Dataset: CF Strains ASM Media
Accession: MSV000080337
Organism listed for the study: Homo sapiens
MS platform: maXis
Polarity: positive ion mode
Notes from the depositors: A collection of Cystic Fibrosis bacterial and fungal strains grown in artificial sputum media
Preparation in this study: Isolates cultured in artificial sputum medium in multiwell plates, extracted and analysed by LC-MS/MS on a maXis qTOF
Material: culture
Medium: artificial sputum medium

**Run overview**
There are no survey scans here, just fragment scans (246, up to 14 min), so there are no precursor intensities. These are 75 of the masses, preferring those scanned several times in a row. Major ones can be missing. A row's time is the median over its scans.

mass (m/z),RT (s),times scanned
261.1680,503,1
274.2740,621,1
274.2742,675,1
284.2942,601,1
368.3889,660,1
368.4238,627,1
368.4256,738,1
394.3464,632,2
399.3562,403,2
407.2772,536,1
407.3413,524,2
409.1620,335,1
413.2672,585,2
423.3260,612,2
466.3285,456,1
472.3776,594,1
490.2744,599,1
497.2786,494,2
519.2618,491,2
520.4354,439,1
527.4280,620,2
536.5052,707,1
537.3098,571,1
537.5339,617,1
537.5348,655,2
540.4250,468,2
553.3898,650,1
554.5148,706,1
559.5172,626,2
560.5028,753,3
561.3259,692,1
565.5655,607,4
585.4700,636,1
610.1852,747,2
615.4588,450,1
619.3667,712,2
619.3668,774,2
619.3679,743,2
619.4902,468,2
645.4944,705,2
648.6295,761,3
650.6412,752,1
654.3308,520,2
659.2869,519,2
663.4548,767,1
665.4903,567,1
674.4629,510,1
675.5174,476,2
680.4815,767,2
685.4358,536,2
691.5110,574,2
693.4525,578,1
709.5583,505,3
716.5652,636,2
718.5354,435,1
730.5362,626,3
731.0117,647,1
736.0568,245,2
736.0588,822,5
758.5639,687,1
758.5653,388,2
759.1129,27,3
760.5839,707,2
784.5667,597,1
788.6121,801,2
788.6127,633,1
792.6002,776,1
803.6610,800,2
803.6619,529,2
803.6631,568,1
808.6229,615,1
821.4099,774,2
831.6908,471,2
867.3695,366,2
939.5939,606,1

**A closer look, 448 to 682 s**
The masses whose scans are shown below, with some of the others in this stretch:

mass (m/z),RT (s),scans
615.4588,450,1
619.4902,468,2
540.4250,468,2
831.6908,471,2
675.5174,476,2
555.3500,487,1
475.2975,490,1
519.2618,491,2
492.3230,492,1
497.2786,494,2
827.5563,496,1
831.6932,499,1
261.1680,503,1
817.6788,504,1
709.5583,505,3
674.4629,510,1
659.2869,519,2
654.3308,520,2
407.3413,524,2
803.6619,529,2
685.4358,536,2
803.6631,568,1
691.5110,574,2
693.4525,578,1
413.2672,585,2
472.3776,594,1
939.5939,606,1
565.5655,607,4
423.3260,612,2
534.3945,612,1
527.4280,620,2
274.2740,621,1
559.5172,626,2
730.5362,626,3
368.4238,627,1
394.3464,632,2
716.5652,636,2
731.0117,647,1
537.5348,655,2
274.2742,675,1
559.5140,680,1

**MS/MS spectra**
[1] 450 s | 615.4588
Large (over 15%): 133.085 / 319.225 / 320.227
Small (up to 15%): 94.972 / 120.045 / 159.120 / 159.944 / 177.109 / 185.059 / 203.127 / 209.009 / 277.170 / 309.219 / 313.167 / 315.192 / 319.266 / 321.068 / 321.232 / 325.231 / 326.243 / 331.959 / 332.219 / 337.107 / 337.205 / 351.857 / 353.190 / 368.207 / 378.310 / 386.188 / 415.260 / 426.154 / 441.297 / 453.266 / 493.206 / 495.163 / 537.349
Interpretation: Best ion formula, uncertain: C36H64NaO6+. This spectrum alone may not be enough to confirm it.
Assigned peaks: 185.059 C12H9O2+ | 203.127 C10H19O4+ | 309.219 C20H30NaO+ | 313.167 C16H25O6+ | 315.192 C18H28NaO3+ | 319.266 C21H35O2+ | 441.297 C26H42NaO4+

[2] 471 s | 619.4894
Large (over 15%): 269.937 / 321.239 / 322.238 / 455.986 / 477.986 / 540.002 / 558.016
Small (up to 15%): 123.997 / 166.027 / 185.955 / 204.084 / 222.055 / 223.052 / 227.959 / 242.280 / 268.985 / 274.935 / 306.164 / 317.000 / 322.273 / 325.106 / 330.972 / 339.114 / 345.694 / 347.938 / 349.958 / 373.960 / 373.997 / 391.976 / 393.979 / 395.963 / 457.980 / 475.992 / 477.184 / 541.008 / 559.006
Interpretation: Best ion formula, uncertain: C36H68NaO6+. A better scan would help confirm this. Some main peaks are unassigned, so the spectrum may be mixed.

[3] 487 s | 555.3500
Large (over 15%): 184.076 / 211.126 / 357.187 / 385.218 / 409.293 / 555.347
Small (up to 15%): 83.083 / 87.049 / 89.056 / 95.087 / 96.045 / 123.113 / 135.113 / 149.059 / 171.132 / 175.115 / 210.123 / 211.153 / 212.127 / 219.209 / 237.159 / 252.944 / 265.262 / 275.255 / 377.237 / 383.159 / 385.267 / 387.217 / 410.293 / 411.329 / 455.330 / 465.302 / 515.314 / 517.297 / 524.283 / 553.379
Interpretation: Neutral losses: C6H10O4 to 409.293. By mass alone: 95.087 C7H11+.

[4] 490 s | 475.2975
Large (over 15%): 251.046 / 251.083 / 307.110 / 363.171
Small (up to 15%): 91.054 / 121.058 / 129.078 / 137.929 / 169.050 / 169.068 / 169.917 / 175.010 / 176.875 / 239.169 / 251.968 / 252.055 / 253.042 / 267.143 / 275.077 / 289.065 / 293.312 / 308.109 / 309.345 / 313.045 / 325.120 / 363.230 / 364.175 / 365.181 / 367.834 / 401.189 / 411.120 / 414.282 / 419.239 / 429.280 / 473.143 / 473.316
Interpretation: Best ion formula, uncertain: C28H44O4P+. A better scan would help confirm this.
Assigned peaks: 91.054 C7H7+ | 251.046 C12H12O4P+ | 251.083 C13H16O3P+ | 307.110 C16H20O4P+ | 363.171 C20H28O4P+
Candidates for C28H43O4P [M+H]+, with the chance of each: 14% CC(C)(C)CC(C)(C)c1ccc(OP(=O)(O)Oc2ccc(C(C)(C)CC(C)(C)C)cc2)cc1 | 5% bis(4-tert-butylphenyl) 2-ethylhexyl phosphate, CCCCC(CC)COP(=O)(Oc1ccc(C(C)(C)C)cc1)Oc1ccc(C(C)(C)C)cc1 | 4% bis(4-octylphenyl) hydrogen phosphate, CCCCCCCCc1ccc(OP(=O)(O)Oc2ccc(CCCCCCCC)cc2)cc1 | 3% bis(2,4-ditert-butylphenyl) hydrogen phosphate, CC(C)(C)c1ccc(OP(=O)(O)Oc2ccc(C(C)(C)C)cc2C(C)(C)C)c(C(C)(C)C)c1 | 74% other

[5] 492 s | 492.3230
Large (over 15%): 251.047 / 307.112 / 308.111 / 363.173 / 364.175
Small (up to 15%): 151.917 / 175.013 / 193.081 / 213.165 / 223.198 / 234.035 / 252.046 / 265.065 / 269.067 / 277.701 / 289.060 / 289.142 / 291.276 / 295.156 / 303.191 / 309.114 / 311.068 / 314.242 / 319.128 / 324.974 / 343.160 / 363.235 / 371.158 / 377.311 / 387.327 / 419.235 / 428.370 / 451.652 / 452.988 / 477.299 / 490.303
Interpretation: Best ion formula, uncertain: C30H42N3O3+. A better scan would help confirm this.
Assigned peaks: 213.165 C16H21+ | 314.242 C16H32N3O3+ | 363.173 C22H23N2O3+ | 363.235 C25H31O2+ | 419.235 C26H31N2O3+ (loss of C4H11N)

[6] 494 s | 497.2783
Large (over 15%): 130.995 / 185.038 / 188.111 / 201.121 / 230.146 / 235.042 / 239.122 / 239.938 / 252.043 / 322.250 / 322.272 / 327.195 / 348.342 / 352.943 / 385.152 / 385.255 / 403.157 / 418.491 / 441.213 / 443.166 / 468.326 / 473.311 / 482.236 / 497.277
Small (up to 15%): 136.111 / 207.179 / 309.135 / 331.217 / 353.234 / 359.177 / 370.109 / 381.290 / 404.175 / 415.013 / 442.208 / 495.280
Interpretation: Best ion formula, uncertain: C28H43NaO4P+. Another ion of the same compound would help confirm this.

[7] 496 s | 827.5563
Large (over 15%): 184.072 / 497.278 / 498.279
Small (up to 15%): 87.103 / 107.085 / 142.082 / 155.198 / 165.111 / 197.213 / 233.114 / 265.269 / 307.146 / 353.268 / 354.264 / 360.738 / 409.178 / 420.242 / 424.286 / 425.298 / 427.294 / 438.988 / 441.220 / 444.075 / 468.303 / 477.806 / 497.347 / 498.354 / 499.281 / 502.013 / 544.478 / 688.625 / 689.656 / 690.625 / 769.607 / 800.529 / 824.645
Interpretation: Tentatively the lipid PC 36:6;O2 (C44H76NO10P, [M+NH4]+).
Assigned peaks: 184.072 C5H15NO4P+ | 353.268 C21H37O4+

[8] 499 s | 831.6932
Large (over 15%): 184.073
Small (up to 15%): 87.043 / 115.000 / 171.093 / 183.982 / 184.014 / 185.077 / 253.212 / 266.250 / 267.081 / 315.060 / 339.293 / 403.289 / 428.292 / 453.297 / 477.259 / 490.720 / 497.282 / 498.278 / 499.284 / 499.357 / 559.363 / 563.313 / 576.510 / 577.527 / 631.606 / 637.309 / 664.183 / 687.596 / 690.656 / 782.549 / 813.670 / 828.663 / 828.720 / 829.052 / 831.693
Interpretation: Best ion formula, uncertain: C47H96N2O7P+.
Assigned peaks: 87.043 C4H7O2+ | 184.014 C7H7NO3P+ | 184.073 C5H15NO4P+ | 266.250 C17H32NO+ | 576.510 C33H71NO4P+ | 631.606 C42H79O3+ | 690.656 C41H89NO4P+ | 831.693 C47H96N2O7P+ precursor

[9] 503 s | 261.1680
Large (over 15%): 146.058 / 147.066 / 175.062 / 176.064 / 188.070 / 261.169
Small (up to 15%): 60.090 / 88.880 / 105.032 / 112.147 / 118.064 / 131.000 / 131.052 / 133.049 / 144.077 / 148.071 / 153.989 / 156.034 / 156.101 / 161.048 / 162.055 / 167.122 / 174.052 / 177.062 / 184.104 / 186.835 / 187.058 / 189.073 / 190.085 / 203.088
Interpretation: Ion C16H22NO2+, likely [M+H]+ of C16H21NO2; structure open. The selected precursor is its M+1 isotope peak.

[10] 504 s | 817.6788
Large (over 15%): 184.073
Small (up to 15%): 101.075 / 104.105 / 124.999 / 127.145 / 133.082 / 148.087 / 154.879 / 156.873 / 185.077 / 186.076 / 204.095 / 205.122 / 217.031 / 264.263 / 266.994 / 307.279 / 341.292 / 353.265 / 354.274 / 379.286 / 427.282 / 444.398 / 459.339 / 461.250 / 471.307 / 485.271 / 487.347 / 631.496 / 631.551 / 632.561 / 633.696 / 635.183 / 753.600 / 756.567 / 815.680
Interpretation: Best ion formula, uncertain: C46H94N2O7P+.
Assigned peaks: 184.073 C5H15NO4P+

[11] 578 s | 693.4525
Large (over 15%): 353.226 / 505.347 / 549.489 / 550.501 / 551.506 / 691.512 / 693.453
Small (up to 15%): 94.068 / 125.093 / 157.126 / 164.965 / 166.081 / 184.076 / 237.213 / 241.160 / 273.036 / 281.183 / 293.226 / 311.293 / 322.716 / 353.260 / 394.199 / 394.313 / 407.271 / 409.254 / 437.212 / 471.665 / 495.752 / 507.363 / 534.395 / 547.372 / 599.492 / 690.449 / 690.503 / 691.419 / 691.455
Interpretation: Unknown.

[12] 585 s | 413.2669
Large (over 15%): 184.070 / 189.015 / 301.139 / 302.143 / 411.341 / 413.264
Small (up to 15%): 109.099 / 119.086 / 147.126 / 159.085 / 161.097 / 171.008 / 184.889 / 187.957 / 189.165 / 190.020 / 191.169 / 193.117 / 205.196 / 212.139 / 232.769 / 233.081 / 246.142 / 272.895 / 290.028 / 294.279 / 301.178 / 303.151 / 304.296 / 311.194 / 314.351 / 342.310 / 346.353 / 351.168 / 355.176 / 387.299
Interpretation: [M+Na]+ of C24H38O4; a weak lead is Dioctyl Phthalate, CCCCCCCCOC(=O)c1ccccc1C(=O)OCCCCCCCC or something close to it. Class: Benzene and substituted derivatives.
Assigned peaks: 119.086 C9H11+ | 161.097 C11H13O+ | 189.015 C8H6NaO4+ | 189.165 C14H21+ | 205.196 C15H25+ | 301.139 C16H22NaO4+ | 413.264 C24H38NaO4+ precursor
Candidates for C24H38O4 [M+Na]+, with the chance of each: 32% Dioctyl Phthalate, CCCCCCCCOC(=O)c1ccccc1C(=O)OCCCCCCCC | 11% Diisooctyl phthalate, CC(C)CCCCCOC(=O)c1ccccc1C(=O)OCCCCCC(C)C | 4% CCCCCCC(C)OC(=O)c1ccccc1C(=O)OC(C)CCCCCC | 4% 2-O-(2-ethylhexyl) 1-O-octyl benzene-1,2-dicarboxylate, CCCCCCCCOC(=O)c1ccccc1C(=O)OCC(CC)CCCC | 49% other

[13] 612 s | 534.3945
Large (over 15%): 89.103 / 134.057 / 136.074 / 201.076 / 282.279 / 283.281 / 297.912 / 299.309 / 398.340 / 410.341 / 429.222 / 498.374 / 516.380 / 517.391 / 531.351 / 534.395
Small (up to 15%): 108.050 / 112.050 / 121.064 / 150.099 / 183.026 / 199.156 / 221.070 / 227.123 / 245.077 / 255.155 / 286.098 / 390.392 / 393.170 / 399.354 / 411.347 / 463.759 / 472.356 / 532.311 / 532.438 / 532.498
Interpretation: Neutral losses: 2 H2O to 498.374.

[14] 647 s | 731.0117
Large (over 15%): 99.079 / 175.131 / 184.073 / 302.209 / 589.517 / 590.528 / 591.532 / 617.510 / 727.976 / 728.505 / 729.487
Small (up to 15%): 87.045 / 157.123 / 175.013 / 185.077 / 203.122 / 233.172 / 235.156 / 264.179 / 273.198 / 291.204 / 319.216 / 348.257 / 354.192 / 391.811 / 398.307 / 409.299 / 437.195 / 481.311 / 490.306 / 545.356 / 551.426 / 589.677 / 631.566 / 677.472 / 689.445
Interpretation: By mass alone: 157.123 C9H17O2+, 87.045 C4H7O2+.

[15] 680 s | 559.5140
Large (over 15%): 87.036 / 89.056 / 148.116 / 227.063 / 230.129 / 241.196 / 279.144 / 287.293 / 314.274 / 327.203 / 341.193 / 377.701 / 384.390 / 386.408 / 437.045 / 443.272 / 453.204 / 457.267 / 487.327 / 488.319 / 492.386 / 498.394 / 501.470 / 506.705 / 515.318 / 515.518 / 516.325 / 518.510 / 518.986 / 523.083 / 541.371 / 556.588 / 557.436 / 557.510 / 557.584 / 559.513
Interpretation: Best ion formula, uncertain: C34H68N2NaO2+. Another ion of the same compound would help confirm this. Some main peaks are unassigned, so the spectrum may be mixed.

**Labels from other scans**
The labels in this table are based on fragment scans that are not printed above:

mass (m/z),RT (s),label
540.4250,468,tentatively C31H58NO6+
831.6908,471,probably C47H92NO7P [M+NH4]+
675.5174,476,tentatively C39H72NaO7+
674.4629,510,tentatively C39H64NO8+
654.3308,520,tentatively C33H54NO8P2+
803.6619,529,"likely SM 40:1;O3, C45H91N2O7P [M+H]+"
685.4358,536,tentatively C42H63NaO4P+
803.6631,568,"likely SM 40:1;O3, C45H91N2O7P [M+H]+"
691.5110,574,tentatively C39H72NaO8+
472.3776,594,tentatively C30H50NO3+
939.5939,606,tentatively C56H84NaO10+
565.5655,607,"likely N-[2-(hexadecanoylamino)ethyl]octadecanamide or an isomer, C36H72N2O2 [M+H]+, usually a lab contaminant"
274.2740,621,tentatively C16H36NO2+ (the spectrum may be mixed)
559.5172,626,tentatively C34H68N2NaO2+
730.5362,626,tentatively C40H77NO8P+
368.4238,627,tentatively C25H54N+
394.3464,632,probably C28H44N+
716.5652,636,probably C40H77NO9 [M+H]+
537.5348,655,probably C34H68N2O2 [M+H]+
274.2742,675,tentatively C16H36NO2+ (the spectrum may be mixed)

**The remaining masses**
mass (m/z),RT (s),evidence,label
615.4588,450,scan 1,tentatively C36H64NaO6+
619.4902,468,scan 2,tentatively C36H68NaO6+ (the spectrum may be mixed)
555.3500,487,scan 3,unassigned
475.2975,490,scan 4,tentatively C28H44O4P+
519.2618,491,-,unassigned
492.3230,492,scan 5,tentatively C30H42N3O3+
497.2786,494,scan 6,tentatively C28H43NaO4P+
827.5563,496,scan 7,"tentatively PC 36:6;O2, C44H76NO10P [M+NH4]+"
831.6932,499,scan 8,tentatively C47H96N2O7P+
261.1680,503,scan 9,perhaps an isotope peak of C16H22NO2+
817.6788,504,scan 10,tentatively C46H94N2O7P+
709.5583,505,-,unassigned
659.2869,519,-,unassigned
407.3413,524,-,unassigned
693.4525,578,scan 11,unassigned
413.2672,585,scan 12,"tentatively Dioctyl Phthalate or an isomer, C24H38O4 [M+Na]+, usually a lab contaminant"
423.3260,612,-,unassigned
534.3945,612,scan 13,unassigned
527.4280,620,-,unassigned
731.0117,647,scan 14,unassigned
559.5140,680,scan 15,tentatively C34H68N2NaO2+ (the spectrum may be mixed)